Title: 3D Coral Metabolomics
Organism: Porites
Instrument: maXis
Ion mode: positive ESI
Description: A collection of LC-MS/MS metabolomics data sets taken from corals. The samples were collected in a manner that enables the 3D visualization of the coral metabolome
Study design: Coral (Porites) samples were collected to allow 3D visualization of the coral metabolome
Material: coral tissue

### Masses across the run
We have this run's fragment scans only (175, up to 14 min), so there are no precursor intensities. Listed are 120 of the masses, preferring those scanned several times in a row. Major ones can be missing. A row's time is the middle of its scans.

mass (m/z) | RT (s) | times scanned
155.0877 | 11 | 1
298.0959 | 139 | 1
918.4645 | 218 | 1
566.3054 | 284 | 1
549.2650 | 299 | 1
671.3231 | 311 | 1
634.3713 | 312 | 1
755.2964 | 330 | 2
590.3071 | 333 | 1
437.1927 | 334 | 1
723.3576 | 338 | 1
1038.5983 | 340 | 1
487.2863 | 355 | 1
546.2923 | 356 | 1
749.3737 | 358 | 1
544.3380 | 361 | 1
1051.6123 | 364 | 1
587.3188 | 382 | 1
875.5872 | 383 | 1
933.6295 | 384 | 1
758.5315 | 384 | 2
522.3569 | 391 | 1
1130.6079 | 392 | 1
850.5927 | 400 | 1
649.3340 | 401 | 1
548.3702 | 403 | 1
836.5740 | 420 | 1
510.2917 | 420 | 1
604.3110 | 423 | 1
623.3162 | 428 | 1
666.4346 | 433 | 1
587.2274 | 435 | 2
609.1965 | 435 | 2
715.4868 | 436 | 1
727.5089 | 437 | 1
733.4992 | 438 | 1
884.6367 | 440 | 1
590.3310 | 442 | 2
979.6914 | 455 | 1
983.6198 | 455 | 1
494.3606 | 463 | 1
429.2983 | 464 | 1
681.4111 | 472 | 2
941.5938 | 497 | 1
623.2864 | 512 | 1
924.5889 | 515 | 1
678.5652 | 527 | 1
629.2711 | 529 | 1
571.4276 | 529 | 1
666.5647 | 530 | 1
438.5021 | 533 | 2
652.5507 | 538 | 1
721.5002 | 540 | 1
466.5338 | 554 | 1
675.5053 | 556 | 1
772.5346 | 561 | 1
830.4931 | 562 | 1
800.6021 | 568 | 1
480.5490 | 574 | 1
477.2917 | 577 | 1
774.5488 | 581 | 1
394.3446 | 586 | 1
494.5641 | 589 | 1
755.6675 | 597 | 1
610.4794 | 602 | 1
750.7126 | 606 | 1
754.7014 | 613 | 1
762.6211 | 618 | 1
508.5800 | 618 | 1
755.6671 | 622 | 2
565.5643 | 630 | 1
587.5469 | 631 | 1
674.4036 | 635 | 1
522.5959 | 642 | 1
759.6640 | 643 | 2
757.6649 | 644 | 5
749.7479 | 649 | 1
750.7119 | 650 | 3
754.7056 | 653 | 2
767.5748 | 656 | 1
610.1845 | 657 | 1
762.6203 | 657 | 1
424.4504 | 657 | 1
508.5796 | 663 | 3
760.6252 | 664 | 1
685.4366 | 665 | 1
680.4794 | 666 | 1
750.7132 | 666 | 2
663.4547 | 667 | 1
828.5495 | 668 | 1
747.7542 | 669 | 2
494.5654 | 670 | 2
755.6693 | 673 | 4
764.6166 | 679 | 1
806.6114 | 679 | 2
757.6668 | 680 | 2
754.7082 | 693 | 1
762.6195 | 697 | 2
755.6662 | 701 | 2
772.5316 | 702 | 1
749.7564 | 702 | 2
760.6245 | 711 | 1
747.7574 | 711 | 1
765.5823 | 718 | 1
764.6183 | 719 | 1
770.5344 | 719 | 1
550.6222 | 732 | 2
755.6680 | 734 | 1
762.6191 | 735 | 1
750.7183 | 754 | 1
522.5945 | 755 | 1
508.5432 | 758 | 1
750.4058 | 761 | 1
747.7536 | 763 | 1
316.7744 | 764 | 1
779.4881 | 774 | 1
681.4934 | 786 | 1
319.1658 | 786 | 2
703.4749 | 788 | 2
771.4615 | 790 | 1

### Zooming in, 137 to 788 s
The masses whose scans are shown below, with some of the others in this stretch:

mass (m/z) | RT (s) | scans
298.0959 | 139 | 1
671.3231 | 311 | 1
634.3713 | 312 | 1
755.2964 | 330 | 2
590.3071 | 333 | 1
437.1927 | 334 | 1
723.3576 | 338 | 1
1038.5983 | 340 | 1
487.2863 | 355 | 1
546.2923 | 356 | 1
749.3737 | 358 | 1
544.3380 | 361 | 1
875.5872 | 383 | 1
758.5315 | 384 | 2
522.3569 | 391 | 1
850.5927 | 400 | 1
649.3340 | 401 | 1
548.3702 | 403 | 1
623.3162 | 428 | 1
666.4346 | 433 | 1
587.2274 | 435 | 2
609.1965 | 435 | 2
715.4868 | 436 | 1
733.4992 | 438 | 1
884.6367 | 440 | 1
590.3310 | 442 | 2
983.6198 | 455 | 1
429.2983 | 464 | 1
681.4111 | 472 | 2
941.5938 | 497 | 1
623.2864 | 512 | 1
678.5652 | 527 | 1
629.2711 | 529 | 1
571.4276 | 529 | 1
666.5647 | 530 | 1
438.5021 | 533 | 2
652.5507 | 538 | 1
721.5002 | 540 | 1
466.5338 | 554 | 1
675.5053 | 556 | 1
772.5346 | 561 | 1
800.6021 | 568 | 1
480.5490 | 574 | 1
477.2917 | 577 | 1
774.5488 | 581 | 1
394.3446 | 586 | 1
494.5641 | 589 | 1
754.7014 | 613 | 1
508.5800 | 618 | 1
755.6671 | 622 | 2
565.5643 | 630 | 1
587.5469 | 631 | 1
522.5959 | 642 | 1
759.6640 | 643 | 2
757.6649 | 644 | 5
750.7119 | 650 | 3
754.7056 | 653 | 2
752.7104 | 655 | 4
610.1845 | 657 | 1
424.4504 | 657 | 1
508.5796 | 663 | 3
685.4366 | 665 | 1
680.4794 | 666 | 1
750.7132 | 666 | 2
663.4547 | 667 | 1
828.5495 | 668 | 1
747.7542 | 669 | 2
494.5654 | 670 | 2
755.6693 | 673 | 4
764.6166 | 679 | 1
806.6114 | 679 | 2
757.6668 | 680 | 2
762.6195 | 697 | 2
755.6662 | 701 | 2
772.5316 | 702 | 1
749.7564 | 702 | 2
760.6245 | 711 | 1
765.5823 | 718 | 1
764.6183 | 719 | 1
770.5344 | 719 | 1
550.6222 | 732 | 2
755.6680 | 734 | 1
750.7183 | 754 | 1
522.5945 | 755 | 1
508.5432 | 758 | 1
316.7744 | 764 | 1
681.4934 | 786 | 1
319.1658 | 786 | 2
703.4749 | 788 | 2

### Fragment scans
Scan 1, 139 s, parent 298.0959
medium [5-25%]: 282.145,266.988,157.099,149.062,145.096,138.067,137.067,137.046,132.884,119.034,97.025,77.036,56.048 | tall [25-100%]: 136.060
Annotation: Assigned ions: 145.096 C6H13N2O2+, 138.067 C6H8N3O+, 137.046 C5H5N4O+, 119.034 C5H3N4+. C11H16N5O3S+; most likely C11H15N5O3S as [M+H]+. No structure assigned.

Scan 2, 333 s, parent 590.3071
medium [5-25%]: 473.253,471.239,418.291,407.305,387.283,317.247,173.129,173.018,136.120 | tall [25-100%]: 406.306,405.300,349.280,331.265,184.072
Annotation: A weak lead: PS 22:3, C28H48NO10P, [M+H]+.

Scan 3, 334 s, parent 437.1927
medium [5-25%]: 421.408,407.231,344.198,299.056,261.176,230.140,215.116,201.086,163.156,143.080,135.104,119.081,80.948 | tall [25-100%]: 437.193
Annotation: The ion is C24H30NaO6+. This ion alone may not settle the call.

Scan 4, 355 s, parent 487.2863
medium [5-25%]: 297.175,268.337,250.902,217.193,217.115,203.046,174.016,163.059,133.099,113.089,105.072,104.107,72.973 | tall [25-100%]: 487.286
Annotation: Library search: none. Formula: undetermined. Low-mass fragments fit 104.107 C5H14NO+. Commonly read as 104.107 (choline), though other structures fit.

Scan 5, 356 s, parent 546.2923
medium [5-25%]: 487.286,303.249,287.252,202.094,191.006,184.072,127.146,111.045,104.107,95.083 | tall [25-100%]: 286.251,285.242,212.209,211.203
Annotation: Tentative composition C23H48NO11S+. This scan alone may not settle the call.

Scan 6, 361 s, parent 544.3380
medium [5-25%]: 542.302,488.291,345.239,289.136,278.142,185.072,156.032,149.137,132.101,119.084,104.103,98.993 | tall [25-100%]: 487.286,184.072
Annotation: C28H51NO7P+; most likely C28H50NO7P as [M+H]+. No structure assigned. Likely class: Glycerophospholipids.

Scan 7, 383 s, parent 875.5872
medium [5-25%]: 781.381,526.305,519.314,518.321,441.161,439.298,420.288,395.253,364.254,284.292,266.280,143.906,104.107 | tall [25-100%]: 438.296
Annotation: Tentative composition C42H89N2O12P2+. This ion alone may not settle the call.

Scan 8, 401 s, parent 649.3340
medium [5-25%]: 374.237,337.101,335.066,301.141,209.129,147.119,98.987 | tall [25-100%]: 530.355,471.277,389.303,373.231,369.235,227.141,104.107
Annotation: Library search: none. Formula: undetermined. Low-mass fragments fit 104.107 C5H14NO+. Commonly read as 104.107 (choline), though other structures fit.

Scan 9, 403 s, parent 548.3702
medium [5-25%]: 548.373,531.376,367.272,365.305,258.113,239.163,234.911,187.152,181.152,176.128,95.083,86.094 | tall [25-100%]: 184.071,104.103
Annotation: The ion is C28H55NO7P+.

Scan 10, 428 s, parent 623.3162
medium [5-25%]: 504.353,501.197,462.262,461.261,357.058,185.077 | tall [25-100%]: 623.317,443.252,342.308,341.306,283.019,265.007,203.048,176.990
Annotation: Likely the lipid LPI 18:0 (C27H53O12P, [M+Na]+).

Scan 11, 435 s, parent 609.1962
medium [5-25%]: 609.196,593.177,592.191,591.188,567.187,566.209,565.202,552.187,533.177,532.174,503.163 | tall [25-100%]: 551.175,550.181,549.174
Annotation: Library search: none. Formula: undetermined. Neutral losses: H2O to 591.188, C2H2O to 567.187, C2H4O2 to 549.174.

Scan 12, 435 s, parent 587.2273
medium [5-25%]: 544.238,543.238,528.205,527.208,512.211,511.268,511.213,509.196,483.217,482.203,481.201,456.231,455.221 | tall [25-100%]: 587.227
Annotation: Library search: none. Formula: undetermined. Neutral losses: CO2 to 543.238, C2H4O2 to 527.208.

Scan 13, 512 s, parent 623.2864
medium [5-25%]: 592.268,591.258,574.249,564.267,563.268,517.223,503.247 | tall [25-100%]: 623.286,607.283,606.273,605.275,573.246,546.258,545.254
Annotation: Fragments: 605.275 C36H37N4O5+, 591.258 C35H35N4O5+, 573.246 C35H33N4O4+, 545.254 C34H33N4O3+, 517.223 C32H29N4O3+, 503.247 C32H31N4O2+. Tentative composition C36H39N4O6+. Likely class: Tetrapyrroles and derivatives.
Chance of each structure for C36H38N4O6 [M+H]+: COC(=O)CCC1=C(C)C2=NC1=CC1=NC(=CC3=NC(=Cc4[nH]c(c(=C(C)O)c4C)=C2)C(C(C)=O)=C3C)C(C)=C1CCC(=O)OC, p=0.19; C=Cc1c(C)c2cc3nc(c(CC(=O)OC)c4nc(cc5[nH]c(cc1[nH]2)c(C)c5CC)C(C)=C4C(=O)O)C(=CCC(=O)OC)C3C, p=0.05; C=CC1=C(C)c2cc3nc(c(CC(=O)OC)c4[nH]c(cc5[nH]c(cc1n2)c(C)c5CC)c(C)c4C(=O)O)C(C=CC(=O)OC)C3C, p=0.05; none of these, p=0.71

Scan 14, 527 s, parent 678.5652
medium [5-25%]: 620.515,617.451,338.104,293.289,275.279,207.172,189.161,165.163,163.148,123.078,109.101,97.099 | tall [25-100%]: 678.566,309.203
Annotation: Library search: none. Formula: undetermined.

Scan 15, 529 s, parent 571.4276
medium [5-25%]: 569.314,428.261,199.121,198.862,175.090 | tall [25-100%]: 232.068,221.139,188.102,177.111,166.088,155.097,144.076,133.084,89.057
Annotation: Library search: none. Formula: undetermined. Low-mass fragments fit 144.076 C5H10N3O2+.

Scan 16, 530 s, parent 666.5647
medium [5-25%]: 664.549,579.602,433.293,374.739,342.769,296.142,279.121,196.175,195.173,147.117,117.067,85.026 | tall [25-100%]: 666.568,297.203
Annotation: Tentative composition C40H76NO6+. Much of the strong signal is not assigned to this ion.

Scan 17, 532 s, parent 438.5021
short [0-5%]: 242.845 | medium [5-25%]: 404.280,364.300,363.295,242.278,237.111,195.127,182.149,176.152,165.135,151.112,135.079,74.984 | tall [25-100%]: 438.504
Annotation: Tentative composition C30H64N+. This scan alone may not settle the call.

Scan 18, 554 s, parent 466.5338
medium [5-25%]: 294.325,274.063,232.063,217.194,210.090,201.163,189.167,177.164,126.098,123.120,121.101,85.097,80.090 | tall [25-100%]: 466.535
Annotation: Tentative composition C32H68N+.

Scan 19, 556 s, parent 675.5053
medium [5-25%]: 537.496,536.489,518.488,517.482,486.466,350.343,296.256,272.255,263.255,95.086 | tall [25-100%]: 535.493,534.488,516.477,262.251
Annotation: A weak lead: PE-Cer 34:2;O3, C36H71N2O7P, [M+H]+.

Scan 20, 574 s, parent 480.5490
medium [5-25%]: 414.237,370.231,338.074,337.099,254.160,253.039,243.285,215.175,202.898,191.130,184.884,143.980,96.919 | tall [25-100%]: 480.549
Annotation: Tentative composition C33H70N+. This scan alone may not settle the call.

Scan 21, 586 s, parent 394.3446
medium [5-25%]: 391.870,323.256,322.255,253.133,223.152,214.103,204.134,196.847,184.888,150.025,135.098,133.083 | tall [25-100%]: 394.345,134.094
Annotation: The ion is C28H44N+. This scan alone may not settle the call.

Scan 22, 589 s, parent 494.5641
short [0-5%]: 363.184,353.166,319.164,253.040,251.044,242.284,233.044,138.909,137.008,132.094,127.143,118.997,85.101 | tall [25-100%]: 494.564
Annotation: Tentative composition C34H72N+. This scan alone may not settle the call.

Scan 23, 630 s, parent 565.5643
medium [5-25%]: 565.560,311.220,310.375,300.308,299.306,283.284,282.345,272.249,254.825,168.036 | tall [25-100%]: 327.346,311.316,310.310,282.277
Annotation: The ion is C36H73N2O2+. This scan alone may not settle the call.

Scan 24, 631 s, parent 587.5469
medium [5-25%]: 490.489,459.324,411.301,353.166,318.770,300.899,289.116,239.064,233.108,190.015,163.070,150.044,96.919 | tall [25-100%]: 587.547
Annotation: The ion is C36H72N2NaO2+. This ion alone may not settle the call.

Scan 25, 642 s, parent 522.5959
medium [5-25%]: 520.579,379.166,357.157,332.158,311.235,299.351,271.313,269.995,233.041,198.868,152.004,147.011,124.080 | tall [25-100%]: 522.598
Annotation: Tentative composition C36H76N+. Much of the strong signal is not assigned to this ion.

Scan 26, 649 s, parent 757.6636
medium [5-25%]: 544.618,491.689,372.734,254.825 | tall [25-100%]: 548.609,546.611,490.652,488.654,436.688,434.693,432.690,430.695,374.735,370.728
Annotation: Tentative composition C47H90NaO5+. This ion alone may not settle the call. Much of the strong signal is not assigned to this ion.

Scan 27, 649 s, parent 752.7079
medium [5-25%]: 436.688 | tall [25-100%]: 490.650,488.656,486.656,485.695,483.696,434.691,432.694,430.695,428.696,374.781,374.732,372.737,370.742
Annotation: Tentative composition C47H94NO5+. This scan alone may not settle the call. Much of the strong signal is not assigned to this ion.

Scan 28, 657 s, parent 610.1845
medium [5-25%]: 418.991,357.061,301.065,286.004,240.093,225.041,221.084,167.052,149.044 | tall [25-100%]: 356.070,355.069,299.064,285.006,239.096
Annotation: Likely siloxane background ion. This scan alone may not settle the call.

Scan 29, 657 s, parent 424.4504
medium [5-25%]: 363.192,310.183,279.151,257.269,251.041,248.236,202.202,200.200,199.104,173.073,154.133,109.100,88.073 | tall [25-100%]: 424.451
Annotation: Fragment formulas: 200.200 C12H26NO+, 109.100 C8H13+. Tentative composition C28H58NO+.

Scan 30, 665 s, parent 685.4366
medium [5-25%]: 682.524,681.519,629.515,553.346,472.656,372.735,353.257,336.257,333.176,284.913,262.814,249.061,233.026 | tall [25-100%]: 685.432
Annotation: The ion is C42H63NaO4P+. This ion alone may not settle the call.

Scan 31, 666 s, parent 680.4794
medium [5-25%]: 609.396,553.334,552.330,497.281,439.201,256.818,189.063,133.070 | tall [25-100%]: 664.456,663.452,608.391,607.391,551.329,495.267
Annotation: Fragment formulas: 663.452 C42H64O4P+, 608.391 C37H55NO4P+, 607.391 C38H56O4P+, 551.329 C34H48O4P+, 497.281 C30H42O4P+, 495.267 C30H40O4P+. Tentative composition C42H67NO4P+. Likely class: Organic phosphoric acids and derivatives.

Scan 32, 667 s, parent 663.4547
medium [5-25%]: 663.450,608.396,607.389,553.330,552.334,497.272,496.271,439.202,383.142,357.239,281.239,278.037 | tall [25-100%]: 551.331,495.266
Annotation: Peaks explained: 607.389 C38H56O4P+, 551.331 C34H48O4P+, 495.266 C30H40O4P+, 439.202 C26H32O4P+. Formula C42H63O4P, ion [M+H]+. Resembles Tris(2,4-di-tert-butylphenyl)phosphate (c1(C(C)(C)C)ccc(OP(=O)(Oc2ccc(C(C)(C)C)cc2C(C)(C)C)Oc2ccc(C(C)(C)C)cc2C(C)(C)C)c(C(C)(C)C)c1) but not peak for peak; possibly an isomer. (Organic acids and derivatives / Organic phosphoric acids and derivatives)

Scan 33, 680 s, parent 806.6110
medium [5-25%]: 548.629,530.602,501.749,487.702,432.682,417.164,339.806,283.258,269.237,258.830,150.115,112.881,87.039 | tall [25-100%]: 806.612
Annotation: Tentative composition C45H85NNaO9+. This ion alone may not settle the call.

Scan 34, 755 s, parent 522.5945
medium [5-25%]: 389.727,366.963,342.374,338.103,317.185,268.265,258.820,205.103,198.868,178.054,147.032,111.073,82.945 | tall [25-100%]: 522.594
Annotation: Tentative composition C36H76N+. This scan alone may not settle the call.

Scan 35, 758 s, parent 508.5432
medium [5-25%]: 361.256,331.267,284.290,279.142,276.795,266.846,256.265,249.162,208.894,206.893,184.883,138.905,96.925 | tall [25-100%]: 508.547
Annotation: Tentative composition C34H70NO+. This scan alone may not settle the call.

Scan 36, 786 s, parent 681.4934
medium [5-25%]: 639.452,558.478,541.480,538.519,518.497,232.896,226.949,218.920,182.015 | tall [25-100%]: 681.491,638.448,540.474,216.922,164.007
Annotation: Fragments: 638.448 C34H66NNaO6P+, 540.474 C34H63NNaO2+, 538.519 C34H68NO3+. A weak lead: PE-Cer 34:2;O2, C36H71N2O6P, [M+Na]+.

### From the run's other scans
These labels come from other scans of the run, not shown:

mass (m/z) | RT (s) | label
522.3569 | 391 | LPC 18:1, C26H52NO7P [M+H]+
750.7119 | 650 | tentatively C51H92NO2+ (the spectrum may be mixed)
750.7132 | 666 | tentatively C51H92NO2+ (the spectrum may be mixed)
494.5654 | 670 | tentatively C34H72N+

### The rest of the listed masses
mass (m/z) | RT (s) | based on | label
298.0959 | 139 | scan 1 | probably C11H15N5O3S [M+H]+
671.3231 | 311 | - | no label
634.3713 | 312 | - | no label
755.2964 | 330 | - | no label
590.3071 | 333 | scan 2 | tentatively PS 22:3, C28H48NO10P [M+H]+
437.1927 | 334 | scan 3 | probably C24H30NaO6+
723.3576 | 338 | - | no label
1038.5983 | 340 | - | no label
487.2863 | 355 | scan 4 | no label
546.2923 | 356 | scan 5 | tentatively C23H48NO11S+
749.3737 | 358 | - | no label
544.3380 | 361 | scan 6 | probably C28H50NO7P [M+H]+
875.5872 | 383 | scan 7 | tentatively C42H89N2O12P2+
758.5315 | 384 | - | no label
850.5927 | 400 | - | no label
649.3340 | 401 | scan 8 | no label
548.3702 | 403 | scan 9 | probably C28H55NO7P+
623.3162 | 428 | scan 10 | likely LPI 18:0, C27H53O12P [M+Na]+
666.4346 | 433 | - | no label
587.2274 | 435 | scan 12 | no label
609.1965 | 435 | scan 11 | no label
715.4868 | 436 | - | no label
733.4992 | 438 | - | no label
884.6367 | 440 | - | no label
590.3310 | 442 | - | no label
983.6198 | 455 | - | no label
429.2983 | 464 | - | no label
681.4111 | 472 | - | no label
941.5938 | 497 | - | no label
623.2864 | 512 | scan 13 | tentatively C36H39N4O6+
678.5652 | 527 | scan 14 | no label
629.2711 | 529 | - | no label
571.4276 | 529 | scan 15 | no label
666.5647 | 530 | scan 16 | tentatively C40H76NO6+ (the spectrum may be mixed)
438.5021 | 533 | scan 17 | tentatively C30H64N+
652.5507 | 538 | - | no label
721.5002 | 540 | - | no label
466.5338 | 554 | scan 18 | tentatively C32H68N+
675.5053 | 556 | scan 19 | tentatively PE-Cer 34:2;O3, C36H71N2O7P [M+H]+
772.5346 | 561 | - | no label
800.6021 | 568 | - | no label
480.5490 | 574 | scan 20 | tentatively C33H70N+
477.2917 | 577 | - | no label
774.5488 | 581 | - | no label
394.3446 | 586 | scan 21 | probably C28H44N+
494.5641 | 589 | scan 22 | tentatively C34H72N+
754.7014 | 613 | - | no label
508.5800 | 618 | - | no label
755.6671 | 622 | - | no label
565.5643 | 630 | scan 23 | probably C36H73N2O2+
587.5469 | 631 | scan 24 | probably C36H72N2NaO2+
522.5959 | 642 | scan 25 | tentatively C36H76N+ (the spectrum may be mixed)
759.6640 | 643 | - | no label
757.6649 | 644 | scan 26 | tentatively C47H90NaO5+ (the spectrum may be mixed)
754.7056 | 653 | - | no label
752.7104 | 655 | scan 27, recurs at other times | tentatively C47H94NO5+ (the spectrum may be mixed) (perhaps background, or a peak's tail)
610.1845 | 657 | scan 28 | probably a siloxane background ion
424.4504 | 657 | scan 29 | tentatively C28H58NO+
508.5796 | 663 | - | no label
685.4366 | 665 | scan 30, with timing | probably [M+Na]+ of the molecule that gives 663.4547 (tentatively Tris(2,4-di-tert-butylphenyl)phosphate or an isomer), usually a lab contaminant
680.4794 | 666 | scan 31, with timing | probably [M+NH4]+ of the molecule that gives 663.4547 (tentatively Tris(2,4-di-tert-butylphenyl)phosphate or an isomer), usually a lab contaminant
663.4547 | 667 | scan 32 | tentatively Tris(2,4-di-tert-butylphenyl)phosphate or an isomer, C42H63O4P [M+H]+, usually a lab contaminant
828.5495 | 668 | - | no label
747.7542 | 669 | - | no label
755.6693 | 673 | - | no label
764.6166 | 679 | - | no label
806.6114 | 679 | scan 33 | tentatively C45H85NNaO9+
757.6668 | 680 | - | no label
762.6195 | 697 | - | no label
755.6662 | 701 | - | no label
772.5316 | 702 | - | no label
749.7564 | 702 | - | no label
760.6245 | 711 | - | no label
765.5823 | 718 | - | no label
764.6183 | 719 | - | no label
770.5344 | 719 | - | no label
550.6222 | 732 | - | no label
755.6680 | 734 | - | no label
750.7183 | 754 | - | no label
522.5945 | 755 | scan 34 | tentatively C36H76N+
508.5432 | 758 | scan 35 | tentatively C34H70NO+
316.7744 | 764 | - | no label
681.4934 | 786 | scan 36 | tentatively PE-Cer 34:2;O2, C36H71N2O6P [M+Na]+
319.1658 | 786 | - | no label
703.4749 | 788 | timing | probably [M+2Na-H]+ of the molecule that gives 681.4934 (tentatively PE-Cer 34:2;O2)

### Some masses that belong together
- At 667 s, 3 masses probably come from one molecule, tentatively Tris(2,4-di-tert-butylphenyl)phosphate or an isomer (C42H63O4P), usually a lab contaminant: 663.4547 [M+H]+, 685.4366 [M+Na]+ and 680.4794 [M+NH4]+.
- At 786 s, 2 masses probably come from one molecule, tentatively PE-Cer 34:2;O2 (C36H71N2O6P): 681.4934 [M+Na]+ and 703.4749 [M+2Na-H]+.